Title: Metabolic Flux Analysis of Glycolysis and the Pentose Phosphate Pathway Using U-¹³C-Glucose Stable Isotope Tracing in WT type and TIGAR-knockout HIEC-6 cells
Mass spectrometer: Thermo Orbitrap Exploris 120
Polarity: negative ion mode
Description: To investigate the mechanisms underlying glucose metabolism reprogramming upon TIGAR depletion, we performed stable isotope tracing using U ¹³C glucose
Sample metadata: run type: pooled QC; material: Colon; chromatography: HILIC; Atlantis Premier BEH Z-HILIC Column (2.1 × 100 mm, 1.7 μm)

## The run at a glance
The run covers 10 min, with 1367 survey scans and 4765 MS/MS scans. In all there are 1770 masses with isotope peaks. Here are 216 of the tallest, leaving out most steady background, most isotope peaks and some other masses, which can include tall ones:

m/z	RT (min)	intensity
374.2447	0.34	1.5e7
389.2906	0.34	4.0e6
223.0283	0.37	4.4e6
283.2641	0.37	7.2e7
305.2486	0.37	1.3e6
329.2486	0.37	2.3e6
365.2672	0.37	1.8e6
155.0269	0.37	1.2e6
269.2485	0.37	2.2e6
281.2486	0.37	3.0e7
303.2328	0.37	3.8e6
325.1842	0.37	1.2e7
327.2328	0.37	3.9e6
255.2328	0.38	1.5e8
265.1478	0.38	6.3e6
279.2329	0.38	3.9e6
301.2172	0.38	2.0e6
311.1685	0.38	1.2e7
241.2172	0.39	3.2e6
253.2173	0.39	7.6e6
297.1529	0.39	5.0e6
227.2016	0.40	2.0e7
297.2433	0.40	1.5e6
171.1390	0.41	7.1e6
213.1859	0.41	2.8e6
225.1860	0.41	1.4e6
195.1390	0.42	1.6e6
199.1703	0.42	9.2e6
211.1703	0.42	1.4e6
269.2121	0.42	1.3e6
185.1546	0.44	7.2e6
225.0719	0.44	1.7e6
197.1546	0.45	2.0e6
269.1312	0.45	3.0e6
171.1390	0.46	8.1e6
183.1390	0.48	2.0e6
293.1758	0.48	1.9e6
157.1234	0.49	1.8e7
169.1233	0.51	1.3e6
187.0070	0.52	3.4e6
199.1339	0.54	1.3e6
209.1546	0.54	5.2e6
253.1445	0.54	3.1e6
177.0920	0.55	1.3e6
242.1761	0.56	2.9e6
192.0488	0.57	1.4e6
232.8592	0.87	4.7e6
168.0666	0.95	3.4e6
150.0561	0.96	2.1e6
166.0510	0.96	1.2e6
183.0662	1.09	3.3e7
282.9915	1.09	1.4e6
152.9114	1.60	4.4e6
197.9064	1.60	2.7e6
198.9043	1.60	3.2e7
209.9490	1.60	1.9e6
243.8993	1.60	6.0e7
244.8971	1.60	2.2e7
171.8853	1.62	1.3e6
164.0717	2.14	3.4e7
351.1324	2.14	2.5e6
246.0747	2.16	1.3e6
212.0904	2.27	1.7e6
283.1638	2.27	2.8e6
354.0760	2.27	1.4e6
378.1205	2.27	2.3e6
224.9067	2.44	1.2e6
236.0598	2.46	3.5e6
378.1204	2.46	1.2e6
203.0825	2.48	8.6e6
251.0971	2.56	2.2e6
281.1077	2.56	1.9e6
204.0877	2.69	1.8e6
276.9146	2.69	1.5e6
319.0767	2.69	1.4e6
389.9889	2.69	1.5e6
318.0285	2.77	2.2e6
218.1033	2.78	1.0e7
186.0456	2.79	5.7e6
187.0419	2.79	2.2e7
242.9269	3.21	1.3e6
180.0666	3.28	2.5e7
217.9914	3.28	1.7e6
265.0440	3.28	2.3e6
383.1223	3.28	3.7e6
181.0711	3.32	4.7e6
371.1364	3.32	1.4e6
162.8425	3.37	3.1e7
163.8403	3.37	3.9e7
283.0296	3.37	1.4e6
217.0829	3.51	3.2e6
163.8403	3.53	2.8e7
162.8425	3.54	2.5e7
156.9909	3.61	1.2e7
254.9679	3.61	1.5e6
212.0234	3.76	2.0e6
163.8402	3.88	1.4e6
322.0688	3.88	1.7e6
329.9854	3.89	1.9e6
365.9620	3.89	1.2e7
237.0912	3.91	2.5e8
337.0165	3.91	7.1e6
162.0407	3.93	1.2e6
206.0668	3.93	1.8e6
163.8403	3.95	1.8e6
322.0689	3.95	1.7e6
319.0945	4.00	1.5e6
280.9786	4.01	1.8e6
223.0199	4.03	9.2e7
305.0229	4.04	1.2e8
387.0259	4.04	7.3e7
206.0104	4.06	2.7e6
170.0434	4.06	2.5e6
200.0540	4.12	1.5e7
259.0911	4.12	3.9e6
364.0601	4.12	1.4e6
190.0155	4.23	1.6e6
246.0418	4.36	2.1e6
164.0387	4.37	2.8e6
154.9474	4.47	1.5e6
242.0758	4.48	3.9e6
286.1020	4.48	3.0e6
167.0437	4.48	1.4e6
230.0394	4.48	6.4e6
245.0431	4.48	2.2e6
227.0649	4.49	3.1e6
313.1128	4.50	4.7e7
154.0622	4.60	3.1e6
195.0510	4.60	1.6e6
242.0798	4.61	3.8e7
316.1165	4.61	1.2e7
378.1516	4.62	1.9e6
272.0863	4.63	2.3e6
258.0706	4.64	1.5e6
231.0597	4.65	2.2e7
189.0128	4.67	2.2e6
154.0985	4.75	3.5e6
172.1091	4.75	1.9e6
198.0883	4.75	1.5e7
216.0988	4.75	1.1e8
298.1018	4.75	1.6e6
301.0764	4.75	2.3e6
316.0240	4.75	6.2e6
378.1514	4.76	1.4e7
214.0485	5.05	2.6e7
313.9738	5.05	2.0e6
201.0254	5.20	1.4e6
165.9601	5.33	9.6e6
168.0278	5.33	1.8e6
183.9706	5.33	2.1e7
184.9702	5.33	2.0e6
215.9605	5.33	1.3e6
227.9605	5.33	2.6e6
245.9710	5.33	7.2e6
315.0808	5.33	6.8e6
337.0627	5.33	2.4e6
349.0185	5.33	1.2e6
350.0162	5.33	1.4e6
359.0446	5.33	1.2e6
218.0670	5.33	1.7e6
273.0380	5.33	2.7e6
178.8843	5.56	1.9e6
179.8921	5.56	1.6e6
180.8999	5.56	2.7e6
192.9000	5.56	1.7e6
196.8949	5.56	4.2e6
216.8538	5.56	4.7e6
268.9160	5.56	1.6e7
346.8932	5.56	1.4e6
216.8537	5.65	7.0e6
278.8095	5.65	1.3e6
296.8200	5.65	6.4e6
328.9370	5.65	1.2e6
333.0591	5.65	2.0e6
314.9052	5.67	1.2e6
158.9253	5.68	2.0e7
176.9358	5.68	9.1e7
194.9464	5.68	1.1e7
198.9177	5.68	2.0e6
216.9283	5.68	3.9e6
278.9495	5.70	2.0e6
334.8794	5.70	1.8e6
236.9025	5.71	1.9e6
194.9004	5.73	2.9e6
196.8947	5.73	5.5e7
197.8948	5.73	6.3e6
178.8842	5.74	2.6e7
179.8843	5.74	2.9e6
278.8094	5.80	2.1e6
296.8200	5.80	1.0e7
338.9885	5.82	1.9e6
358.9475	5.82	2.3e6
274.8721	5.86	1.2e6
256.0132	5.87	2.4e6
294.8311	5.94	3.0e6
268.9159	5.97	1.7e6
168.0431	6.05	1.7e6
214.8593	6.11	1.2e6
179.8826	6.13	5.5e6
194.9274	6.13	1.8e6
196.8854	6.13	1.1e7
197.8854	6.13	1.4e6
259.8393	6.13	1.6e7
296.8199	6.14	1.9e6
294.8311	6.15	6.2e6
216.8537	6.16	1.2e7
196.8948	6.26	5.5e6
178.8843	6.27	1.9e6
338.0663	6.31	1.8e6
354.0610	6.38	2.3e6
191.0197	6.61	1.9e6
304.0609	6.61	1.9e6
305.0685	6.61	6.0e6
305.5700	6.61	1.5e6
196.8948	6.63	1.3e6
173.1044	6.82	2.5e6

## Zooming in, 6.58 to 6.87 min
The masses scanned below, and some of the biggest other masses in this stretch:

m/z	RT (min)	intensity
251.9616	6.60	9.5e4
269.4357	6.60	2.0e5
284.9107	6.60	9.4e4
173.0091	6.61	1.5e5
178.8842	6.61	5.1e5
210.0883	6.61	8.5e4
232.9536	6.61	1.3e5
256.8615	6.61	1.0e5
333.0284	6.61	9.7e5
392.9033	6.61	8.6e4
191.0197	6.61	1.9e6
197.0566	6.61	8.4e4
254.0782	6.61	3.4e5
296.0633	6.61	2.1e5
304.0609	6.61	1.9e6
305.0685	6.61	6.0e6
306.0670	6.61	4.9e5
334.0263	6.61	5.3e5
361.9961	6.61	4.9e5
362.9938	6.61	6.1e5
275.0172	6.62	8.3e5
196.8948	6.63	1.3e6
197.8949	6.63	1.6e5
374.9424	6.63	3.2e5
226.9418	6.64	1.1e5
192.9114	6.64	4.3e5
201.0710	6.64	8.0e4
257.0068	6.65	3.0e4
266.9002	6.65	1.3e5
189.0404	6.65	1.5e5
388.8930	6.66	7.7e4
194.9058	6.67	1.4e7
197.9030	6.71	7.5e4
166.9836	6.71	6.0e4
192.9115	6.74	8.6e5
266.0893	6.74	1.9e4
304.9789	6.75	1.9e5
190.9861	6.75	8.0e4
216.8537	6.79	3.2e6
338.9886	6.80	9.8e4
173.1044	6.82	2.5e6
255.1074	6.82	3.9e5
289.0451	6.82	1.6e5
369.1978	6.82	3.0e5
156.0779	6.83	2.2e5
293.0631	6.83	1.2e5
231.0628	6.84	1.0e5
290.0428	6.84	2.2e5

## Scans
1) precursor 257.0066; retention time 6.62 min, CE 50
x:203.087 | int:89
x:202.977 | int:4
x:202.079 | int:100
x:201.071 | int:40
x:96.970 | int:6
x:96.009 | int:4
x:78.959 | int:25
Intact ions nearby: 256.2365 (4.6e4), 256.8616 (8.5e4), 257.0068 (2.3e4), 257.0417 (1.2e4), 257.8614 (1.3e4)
The ion is C6H10O9P-. Another ion of the same compound would help confirm this. Much of the strong signal is not assigned to this ion. The spectrum may be mixed.

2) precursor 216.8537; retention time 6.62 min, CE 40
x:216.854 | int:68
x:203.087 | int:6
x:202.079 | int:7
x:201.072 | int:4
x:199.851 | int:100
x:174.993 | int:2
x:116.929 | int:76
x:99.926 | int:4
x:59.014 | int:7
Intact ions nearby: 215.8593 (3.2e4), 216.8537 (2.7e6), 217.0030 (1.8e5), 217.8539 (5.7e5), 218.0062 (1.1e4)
Likely inorganic or metal-containing ion.

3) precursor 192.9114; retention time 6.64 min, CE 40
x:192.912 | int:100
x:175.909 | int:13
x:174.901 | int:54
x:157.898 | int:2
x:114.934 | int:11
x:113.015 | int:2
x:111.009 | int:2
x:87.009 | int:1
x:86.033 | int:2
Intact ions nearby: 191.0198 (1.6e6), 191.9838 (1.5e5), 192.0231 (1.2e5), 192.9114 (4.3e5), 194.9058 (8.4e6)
Likely inorganic or metal-containing ion.

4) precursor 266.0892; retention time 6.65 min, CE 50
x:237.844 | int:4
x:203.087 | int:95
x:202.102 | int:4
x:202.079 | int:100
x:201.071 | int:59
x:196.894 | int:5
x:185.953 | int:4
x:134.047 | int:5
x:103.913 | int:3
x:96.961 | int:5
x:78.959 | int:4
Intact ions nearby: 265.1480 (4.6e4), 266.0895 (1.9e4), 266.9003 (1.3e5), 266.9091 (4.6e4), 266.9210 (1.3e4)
Tentative composition C10H12N5O4-. Much of the strong signal is not assigned to this ion.

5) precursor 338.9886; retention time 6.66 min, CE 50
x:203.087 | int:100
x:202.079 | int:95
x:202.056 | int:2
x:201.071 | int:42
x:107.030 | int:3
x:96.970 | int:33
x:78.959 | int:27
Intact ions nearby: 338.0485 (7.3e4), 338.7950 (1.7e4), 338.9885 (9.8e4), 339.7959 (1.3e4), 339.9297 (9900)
Tentative composition C6H13O12P2-. Much of the strong signal is not assigned to this ion.

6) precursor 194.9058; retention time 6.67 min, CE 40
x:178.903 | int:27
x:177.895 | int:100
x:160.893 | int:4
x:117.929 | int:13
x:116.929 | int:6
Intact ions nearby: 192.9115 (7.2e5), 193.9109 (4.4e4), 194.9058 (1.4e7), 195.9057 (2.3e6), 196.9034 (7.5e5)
Likely inorganic or metal-containing ion.

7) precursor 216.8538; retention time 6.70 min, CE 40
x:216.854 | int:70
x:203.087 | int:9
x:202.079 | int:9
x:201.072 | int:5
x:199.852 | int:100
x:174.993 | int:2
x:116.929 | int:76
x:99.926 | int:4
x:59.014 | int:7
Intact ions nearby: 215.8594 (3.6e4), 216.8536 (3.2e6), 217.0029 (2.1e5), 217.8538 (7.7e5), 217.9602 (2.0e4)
Likely inorganic or metal-containing ion. This scan alone may not settle the call.

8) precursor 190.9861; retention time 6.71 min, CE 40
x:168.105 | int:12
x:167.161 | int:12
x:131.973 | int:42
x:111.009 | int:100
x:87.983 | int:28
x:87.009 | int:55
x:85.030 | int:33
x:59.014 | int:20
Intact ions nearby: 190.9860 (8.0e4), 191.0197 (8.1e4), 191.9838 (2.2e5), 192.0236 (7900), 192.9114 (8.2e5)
Candidate ion formulas, none certain: C5H4ClN2O4- 0.53. The first would be C5H5ClN2O4 as [M-H]-. Assuming C5H4ClN2O4-: assigned ions: 111.009 C5H3O3-, 87.009 C3H3O3-, 59.014 C2H3O2-. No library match. The spectrum may be mixed.

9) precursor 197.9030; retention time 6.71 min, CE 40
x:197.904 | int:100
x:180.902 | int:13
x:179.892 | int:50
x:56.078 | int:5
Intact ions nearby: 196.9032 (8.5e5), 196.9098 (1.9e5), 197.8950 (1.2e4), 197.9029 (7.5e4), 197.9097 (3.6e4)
Likely inorganic or metal-containing ion. This scan alone may not settle the call. The spectrum may be mixed.

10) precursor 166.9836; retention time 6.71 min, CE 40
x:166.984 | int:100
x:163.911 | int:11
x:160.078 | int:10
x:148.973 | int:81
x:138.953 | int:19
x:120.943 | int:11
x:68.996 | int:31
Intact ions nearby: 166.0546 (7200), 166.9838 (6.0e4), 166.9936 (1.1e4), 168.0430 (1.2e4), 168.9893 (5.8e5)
Neutral losses: H2O to 148.973, C2H4 to 138.953, C2H6O to 120.943. Formula: undetermined. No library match.

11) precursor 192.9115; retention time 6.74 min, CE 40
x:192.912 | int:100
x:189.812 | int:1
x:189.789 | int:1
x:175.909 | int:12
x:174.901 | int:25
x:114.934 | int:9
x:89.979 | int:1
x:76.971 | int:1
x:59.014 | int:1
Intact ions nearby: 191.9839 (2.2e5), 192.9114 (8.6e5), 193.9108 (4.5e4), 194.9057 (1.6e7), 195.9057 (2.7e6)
Likely inorganic or metal-containing ion.

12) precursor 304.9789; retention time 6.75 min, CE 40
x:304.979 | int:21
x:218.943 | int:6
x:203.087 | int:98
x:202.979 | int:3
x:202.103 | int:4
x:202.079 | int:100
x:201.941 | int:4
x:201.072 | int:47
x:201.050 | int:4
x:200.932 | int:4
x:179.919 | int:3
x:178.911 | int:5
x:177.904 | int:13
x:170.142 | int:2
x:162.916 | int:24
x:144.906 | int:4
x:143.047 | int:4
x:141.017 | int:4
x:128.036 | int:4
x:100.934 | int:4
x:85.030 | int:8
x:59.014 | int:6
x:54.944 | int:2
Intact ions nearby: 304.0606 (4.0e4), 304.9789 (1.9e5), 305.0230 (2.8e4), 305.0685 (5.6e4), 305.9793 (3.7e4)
Formula: undetermined. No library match.

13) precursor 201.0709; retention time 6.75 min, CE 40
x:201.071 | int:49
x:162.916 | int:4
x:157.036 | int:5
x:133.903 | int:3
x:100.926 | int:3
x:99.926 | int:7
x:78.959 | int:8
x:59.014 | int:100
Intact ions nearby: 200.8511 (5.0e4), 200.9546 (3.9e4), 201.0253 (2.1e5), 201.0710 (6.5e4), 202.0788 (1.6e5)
The ion is C8H15N2P2-. Possibly formed in the source. Much of the strong signal is not assigned to this ion. The spectrum may be mixed.

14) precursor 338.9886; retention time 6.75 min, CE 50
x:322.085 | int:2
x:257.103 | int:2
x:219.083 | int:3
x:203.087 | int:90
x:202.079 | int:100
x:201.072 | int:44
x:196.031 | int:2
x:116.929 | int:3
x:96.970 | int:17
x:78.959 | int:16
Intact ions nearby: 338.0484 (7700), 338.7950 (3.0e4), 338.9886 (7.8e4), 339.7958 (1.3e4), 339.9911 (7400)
Tentative composition C6H13O12P2-. Much of the strong signal is not assigned to this ion.

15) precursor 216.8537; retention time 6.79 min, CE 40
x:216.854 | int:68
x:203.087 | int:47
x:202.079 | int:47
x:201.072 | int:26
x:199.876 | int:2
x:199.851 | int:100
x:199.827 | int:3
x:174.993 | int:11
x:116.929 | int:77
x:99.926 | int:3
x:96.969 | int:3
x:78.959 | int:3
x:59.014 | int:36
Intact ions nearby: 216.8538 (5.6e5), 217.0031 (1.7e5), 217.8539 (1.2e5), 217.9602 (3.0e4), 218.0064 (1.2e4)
Likely inorganic or metal-containing ion. This scan alone may not settle the call.

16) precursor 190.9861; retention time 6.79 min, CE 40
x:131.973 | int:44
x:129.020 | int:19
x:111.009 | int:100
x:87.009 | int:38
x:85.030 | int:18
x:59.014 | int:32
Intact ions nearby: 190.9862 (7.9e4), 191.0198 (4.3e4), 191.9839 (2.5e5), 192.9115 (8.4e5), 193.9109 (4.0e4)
Formula: undetermined. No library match.

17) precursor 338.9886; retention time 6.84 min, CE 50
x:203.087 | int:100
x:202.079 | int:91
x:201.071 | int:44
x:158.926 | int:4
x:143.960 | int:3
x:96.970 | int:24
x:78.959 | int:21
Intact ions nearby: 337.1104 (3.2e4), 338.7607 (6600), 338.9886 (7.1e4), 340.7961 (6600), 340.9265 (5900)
Tentative composition C6H13O12P2-. Much of the strong signal is not assigned to this ion.

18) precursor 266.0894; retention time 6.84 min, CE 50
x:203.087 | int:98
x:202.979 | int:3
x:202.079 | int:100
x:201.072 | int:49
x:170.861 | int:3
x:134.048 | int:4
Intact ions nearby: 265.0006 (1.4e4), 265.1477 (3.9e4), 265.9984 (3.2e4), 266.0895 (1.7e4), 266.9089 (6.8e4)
Tentative composition C10H12N5O4-. Much of the strong signal is not assigned to this ion. The spectrum may be mixed.

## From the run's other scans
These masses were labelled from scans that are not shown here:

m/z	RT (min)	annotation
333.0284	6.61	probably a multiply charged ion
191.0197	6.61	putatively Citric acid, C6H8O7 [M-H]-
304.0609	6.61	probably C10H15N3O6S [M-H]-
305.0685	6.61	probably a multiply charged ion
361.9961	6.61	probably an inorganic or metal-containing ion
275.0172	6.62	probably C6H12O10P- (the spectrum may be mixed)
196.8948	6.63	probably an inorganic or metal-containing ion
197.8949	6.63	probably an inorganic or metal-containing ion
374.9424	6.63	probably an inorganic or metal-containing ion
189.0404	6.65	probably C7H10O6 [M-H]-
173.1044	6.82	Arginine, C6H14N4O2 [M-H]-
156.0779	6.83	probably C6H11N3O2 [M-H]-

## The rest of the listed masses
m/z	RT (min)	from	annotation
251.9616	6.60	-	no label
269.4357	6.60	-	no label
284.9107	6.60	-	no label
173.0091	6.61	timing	probably [M-H-H2O]- of the molecule that gives 191.0197 (putatively Citric acid)
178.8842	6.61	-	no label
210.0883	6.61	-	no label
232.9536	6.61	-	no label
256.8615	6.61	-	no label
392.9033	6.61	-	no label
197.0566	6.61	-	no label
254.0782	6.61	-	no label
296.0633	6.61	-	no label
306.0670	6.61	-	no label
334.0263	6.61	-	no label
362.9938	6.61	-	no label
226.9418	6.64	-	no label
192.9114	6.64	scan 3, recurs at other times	probably an inorganic or metal-containing ion (perhaps background, or a peak's tail)
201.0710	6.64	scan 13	probably C8H15N2P2- (the spectrum may be mixed)
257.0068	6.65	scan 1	probably C6H10O9P- (the spectrum may be mixed)
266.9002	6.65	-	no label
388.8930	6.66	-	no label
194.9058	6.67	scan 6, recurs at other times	probably an inorganic or metal-containing ion (perhaps background, or a peak's tail)
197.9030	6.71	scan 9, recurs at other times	probably an inorganic or metal-containing ion (perhaps background, or a peak's tail)
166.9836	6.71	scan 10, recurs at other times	no label (perhaps background, or a peak's tail)
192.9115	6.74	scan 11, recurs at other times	probably an inorganic or metal-containing ion (perhaps background, or a peak's tail)
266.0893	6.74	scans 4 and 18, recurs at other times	tentatively C10H12N5O4- (the spectrum may be mixed) (perhaps background, or a peak's tail)
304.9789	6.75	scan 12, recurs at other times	no label (perhaps background, or a peak's tail)
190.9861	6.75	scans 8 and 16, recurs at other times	no label (perhaps background, or a peak's tail)
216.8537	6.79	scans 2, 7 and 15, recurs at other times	probably an inorganic or metal-containing ion (perhaps background, or a peak's tail)
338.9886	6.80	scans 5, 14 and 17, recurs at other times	tentatively C6H13O12P2- (the spectrum may be mixed) (perhaps background, or a peak's tail)
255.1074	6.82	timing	probably [M-H+CH3COONa]- of the molecule that gives 173.1044 (Arginine)
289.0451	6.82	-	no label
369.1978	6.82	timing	probably [2M+Na-2H]- of the molecule that gives 173.1044 (Arginine)
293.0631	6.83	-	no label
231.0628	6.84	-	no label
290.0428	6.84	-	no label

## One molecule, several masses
- At 6.61 min, 2 masses probably come from one molecule, putatively Citric acid (C6H8O7): 191.0197 [M-H]- and 173.0091 [M-H-H2O]-.
- At 6.82 min, 3 masses probably come from one molecule, Arginine (C6H14N4O2): 173.1044 [M-H]-, 255.1074 [M-H+CH3COONa]- and 369.1978 [2M+Na-2H]-.